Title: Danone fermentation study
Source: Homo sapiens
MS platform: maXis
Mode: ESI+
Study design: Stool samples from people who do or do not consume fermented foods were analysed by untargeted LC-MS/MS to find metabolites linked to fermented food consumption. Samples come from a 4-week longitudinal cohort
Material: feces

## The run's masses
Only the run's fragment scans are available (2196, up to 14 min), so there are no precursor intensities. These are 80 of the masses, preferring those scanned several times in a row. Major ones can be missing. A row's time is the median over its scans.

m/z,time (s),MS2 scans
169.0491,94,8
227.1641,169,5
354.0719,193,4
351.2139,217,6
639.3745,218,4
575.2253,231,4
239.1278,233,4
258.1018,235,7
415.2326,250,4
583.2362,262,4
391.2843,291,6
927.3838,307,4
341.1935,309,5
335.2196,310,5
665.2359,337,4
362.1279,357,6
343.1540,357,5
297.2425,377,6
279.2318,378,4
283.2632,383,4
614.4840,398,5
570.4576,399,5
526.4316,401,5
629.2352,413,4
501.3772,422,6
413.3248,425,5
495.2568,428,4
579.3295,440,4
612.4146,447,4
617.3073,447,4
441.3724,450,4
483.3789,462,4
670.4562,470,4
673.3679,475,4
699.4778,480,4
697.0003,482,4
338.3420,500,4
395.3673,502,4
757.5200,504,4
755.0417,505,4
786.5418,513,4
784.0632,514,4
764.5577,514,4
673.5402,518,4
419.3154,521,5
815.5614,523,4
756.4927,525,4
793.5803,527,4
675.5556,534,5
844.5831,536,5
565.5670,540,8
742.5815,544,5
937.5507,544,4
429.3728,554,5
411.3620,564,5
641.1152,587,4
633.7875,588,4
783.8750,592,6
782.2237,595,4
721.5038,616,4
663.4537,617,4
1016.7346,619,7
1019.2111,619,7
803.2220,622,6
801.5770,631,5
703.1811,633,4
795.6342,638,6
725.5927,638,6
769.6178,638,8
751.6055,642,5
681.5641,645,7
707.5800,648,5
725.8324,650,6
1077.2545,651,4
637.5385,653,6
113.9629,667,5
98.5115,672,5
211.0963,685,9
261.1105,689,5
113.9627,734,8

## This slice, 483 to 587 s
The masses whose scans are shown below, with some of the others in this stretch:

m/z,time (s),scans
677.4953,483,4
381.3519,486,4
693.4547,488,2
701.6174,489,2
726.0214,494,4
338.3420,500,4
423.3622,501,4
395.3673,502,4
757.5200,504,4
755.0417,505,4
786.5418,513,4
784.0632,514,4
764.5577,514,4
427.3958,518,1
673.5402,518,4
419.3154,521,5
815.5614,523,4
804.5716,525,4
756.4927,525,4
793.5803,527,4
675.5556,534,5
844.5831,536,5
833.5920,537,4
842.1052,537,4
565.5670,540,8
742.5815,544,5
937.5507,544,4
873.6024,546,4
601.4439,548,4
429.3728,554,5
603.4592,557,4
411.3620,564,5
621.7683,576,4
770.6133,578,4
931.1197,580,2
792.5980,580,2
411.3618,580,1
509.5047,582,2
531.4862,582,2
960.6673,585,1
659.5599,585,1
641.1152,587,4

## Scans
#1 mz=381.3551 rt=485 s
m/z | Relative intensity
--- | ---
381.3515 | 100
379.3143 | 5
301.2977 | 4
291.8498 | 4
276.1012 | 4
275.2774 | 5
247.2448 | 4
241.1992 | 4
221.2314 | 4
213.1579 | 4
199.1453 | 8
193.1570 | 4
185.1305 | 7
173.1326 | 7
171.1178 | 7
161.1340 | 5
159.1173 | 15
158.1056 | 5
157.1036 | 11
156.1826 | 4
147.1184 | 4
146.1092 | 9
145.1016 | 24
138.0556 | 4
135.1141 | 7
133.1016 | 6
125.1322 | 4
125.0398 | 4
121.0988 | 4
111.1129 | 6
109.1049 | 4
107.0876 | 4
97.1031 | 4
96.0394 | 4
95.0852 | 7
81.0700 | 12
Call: Small ions: 125.1322 C9H17+, 95.0852 C7H11+, 81.0700 C6H9+.

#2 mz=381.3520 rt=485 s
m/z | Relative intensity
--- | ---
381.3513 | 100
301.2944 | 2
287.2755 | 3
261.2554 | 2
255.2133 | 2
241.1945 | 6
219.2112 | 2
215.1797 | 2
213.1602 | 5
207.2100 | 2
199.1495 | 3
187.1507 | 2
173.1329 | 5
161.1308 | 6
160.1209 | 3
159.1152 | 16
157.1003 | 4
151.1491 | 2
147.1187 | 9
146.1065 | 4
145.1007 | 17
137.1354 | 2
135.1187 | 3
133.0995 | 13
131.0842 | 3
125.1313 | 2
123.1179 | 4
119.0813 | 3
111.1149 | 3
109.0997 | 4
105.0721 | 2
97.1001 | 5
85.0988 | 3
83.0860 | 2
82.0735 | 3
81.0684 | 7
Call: Best ion formula, uncertain: C28H45+. A better scan would help confirm this.

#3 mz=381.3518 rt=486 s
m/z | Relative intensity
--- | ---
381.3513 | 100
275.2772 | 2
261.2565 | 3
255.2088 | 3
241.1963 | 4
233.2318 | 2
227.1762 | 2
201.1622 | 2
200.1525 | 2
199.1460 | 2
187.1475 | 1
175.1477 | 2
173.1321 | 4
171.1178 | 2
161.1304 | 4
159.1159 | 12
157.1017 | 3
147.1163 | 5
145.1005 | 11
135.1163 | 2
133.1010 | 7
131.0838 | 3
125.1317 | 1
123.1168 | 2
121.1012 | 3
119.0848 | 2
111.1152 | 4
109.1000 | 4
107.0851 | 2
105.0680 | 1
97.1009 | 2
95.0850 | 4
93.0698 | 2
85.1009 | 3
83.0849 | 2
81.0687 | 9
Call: Ion C28H45+, likely [M+H-2H2O]+ of C28H48O2; structure open. Class: Steroids and steroid derivatives.
Fragment ions:
- 381.3513 = C28H45+ precursor
- 261.2565 = C19H33+
- 201.1622 = C15H21+
- 187.1475 = C14H19+
- 175.1477 = C13H19+
- 173.1321 = C13H17+
- 159.1159 = C12H15+
- 157.1017 = C12H13+
- 147.1163 = C11H15+
- 145.1005 = C11H13+
- 135.1163 = C10H15+
- 133.1010 = C10H13+
- 125.1317 = C9H17+
- 123.1168 = C9H15+
- 121.1012 = C9H13+
- 119.0848 = C9H11+
- 109.1000 = C8H13+
- 107.0851 = C8H11+
- 97.1009 = C7H13+
- 95.0850 = C7H11+
- 93.0698 = C7H9+
- 85.1009 = C6H13+
- 83.0849 = C6H11+
- 81.0687 = C6H9+
Structure candidates for C28H48O2 [M+H-2H2O]+, most likely first:
- 0.10 CC(C)C(C)CCC(C)C1CCC2C3C(O)C=C4CC(O)CCC4(C)C3CCC12C
- 0.90 none of these

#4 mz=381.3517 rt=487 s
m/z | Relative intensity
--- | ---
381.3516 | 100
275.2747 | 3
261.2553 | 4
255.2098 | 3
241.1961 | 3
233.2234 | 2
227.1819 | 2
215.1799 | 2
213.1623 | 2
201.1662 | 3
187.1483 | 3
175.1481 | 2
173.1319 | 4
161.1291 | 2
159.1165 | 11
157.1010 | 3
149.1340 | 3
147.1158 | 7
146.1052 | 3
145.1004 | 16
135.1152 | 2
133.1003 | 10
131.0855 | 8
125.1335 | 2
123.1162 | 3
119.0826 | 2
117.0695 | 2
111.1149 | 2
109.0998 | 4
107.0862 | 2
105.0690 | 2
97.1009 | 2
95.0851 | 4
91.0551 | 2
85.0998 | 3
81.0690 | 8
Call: Composition C28H45+; not identified further. Class: Steroids and steroid derivatives.
Fragment ions:
- 381.3516 = C28H45+ precursor
- 255.2098 = C19H27+
- 213.1623 = C16H21+
- 187.1483 = C14H19+
- 175.1481 = C13H19+
- 173.1319 = C13H17+
- 159.1165 = C12H15+
- 157.1010 = C12H13+
- 147.1158 = C11H15+
- 145.1004 = C11H13+
- 133.1003 = C10H13+
- 131.0855 = C10H11+
- 123.1162 = C9H15+
- 117.0695 = C9H9+
- 105.0690 = C8H9+
- 97.1009 = C7H13+
- 95.0851 = C7H11+
- 81.0690 = C6H9+

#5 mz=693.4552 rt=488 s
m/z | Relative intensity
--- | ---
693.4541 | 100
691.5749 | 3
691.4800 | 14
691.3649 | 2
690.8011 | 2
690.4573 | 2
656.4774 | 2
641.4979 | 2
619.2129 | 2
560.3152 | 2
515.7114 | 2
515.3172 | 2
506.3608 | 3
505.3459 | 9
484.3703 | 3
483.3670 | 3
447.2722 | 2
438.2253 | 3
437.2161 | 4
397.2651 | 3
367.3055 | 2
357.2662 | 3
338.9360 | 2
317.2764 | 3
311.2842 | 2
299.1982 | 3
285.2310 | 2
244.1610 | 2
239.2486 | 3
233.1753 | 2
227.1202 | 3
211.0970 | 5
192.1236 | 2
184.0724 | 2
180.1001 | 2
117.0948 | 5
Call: Composition C37H66NaO10+; not identified further. A better scan would help confirm this.

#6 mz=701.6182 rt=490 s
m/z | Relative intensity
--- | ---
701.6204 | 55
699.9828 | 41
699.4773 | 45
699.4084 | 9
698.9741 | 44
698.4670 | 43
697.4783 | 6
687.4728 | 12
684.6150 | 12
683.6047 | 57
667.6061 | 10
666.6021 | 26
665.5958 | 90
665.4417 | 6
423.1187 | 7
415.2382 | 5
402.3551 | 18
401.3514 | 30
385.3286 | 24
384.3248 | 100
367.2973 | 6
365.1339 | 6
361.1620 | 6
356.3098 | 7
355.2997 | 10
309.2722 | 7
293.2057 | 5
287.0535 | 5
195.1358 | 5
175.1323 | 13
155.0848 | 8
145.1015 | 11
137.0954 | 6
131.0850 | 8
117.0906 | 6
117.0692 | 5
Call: Best ion formula, uncertain: C44H81N2O4+.
Fragment ions:
- 701.6204 = C44H81N2O4+ precursor
- 684.6150 = C44H80N2O3+•
- 683.6047 = C44H79N2O3+ loss of H2O
- 665.5958 = C44H77N2O2+ loss of 2 H2O
- 401.3514 = C26H45N2O+
- 384.3248 = C26H42NO+
- 175.1323 = C9H19O3+
- 155.0848 = C12H11+
- 145.1015 = C11H13+
- 137.0954 = C9H13O+
- 131.0850 = C10H11+
- 117.0906 = C6H13O2+
- 117.0692 = C9H9+

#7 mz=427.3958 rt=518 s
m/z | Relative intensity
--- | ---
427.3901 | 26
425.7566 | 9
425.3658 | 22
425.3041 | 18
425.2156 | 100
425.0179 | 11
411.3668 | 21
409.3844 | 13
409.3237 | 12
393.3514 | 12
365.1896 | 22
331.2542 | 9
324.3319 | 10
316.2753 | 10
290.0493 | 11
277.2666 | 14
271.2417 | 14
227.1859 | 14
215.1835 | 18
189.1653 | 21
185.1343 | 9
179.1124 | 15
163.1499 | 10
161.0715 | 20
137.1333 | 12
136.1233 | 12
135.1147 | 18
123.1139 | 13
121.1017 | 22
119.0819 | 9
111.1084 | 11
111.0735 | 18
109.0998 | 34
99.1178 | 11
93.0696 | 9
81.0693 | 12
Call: Losses from the precursor: H2O to 409.3844. Small ions: 93.0696 C7H9+, 81.0693 C6H9+.

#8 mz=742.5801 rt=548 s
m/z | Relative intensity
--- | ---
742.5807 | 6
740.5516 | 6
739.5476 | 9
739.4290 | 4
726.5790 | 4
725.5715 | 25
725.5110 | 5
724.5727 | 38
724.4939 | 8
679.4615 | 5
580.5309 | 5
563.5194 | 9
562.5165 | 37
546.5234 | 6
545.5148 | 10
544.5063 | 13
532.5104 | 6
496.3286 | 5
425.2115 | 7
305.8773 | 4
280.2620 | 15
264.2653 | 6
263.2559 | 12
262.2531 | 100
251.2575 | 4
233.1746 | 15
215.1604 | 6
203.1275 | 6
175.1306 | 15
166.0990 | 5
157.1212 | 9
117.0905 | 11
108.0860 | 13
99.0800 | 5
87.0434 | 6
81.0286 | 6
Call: Ion C42H80NO9+, likely [M+H]+ of C42H79NO9; structure open. Class: Sphingolipids.
Fragment ions:
- 742.5807 = C42H80NO9+ precursor
- 562.5165 = C36H68NO3+
- 546.5234 = C36H68NO2+
- 545.5148 = C36H67NO2+•
- 544.5063 = C36H66NO2+
- 280.2620 = C18H34NO+
- 262.2531 = C18H32N+
- 233.1746 = C12H25O4+
- 203.1275 = C10H19O4+
- 157.1212 = C9H17O2+
- 117.0905 = C6H13O2+
- 99.0800 = C6H11O+
- 87.0434 = C4H7O2+

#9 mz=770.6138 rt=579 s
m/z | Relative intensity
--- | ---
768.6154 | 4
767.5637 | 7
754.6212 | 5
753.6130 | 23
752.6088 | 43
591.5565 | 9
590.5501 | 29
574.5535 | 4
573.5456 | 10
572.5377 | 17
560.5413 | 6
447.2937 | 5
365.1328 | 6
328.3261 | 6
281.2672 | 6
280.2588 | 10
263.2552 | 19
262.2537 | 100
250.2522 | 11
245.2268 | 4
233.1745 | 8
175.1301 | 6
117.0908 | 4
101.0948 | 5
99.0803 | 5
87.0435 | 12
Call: Composition C44H84NO9+; not identified further. A better scan would help confirm this.

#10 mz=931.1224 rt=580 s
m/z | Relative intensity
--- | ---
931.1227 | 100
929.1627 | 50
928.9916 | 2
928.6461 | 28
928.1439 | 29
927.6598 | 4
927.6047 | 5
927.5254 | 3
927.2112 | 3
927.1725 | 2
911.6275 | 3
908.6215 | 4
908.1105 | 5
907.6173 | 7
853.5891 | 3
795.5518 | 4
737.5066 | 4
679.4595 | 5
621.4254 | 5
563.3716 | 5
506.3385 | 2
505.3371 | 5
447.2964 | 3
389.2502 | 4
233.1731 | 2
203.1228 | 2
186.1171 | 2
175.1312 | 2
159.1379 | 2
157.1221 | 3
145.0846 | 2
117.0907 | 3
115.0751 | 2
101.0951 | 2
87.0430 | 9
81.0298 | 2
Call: Small ions: 157.1221 C9H17O2+, 117.0907 C6H13O2+.

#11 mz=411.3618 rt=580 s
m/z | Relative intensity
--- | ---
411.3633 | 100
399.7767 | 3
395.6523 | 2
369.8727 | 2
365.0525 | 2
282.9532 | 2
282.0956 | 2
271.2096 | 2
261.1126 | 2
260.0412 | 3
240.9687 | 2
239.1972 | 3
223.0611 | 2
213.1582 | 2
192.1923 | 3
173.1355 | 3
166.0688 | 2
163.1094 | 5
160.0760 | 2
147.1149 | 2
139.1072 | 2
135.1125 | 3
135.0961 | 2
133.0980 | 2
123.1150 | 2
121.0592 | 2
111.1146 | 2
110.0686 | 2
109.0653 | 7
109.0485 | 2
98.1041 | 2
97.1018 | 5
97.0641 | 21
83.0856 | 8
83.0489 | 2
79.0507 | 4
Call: Best ion formula, uncertain: C29H47O+.

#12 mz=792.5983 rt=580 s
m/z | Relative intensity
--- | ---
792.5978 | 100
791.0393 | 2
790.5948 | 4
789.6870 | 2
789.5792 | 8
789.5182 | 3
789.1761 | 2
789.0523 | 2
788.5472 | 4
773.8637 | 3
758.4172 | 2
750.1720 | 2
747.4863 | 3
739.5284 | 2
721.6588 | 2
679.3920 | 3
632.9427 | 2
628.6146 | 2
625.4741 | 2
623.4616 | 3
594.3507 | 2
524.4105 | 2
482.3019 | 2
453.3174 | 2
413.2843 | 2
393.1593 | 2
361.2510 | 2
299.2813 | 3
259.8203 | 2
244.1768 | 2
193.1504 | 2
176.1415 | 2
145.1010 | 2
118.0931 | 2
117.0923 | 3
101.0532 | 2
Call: Best ion formula, uncertain: C44H83NNaO9+. Another ion of the same compound would help confirm this.

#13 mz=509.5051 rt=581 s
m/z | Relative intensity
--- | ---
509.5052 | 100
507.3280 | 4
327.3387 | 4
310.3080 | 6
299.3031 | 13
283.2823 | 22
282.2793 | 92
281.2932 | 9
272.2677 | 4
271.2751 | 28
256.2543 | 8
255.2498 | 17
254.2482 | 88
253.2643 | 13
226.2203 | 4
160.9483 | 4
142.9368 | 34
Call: Composition C32H65N2O2+; not identified further.

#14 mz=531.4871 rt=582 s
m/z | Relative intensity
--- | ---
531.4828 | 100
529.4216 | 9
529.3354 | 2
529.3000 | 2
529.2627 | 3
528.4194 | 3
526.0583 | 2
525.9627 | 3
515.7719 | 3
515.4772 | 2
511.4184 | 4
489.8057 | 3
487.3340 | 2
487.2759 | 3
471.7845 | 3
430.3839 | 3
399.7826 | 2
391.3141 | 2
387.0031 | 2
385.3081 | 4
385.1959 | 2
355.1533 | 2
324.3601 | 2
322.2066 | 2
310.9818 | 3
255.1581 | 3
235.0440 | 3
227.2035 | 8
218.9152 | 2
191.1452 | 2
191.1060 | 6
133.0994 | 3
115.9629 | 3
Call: Best ion formula, uncertain: C32H64N2NaO2+. Another ion of the same compound would help confirm this.

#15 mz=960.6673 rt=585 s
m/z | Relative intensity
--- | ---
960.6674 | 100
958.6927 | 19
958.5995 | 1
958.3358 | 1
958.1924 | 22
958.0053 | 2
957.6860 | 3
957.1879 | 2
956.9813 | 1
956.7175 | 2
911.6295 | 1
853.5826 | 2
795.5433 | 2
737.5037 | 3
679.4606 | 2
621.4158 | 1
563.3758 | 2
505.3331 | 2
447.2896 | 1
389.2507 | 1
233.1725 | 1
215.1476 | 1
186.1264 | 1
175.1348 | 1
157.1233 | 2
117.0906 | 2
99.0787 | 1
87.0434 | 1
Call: Small ions: 117.0906 C6H13O2+, 87.0434 C4H7O2+.

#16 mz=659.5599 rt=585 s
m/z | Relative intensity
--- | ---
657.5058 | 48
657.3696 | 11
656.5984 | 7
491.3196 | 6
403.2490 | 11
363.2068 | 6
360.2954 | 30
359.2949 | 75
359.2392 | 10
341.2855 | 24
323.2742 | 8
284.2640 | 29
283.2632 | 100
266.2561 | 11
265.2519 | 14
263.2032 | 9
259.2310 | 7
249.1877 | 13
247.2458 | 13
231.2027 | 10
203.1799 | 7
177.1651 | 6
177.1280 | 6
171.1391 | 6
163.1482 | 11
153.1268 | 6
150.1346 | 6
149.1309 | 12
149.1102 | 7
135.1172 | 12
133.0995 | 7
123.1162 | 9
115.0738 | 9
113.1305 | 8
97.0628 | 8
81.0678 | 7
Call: Best ion formula, uncertain: C42H75O5+.

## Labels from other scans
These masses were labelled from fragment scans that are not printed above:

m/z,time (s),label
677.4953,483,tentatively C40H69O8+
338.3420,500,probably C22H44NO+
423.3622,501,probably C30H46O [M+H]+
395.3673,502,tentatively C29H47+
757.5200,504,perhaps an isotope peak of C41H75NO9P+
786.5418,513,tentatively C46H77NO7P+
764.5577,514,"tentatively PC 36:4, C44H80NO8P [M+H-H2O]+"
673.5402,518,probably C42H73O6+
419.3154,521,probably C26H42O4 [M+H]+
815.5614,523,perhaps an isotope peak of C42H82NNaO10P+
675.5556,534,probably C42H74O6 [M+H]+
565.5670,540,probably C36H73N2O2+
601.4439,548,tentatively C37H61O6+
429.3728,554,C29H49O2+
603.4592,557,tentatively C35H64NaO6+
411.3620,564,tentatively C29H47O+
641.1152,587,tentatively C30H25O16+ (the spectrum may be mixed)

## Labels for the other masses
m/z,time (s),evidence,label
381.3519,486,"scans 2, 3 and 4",probably C28H48O2 [M+H-2H2O]+
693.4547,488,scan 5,probably C37H66NaO10+
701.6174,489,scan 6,tentatively C44H81N2O4+
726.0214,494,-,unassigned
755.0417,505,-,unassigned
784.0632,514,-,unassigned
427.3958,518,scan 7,unassigned
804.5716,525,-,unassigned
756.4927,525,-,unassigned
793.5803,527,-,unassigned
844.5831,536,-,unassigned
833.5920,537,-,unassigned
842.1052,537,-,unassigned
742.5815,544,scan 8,probably C42H79NO9 [M+H]+
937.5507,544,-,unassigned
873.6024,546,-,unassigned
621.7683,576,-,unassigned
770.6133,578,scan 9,probably C44H84NO9+
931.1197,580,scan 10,unassigned
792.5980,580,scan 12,tentatively C44H83NNaO9+
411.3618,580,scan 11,tentatively C29H47O+
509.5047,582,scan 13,probably C32H65N2O2+
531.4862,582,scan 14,tentatively C32H64N2NaO2+
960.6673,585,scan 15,unassigned
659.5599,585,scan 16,tentatively C42H75O5+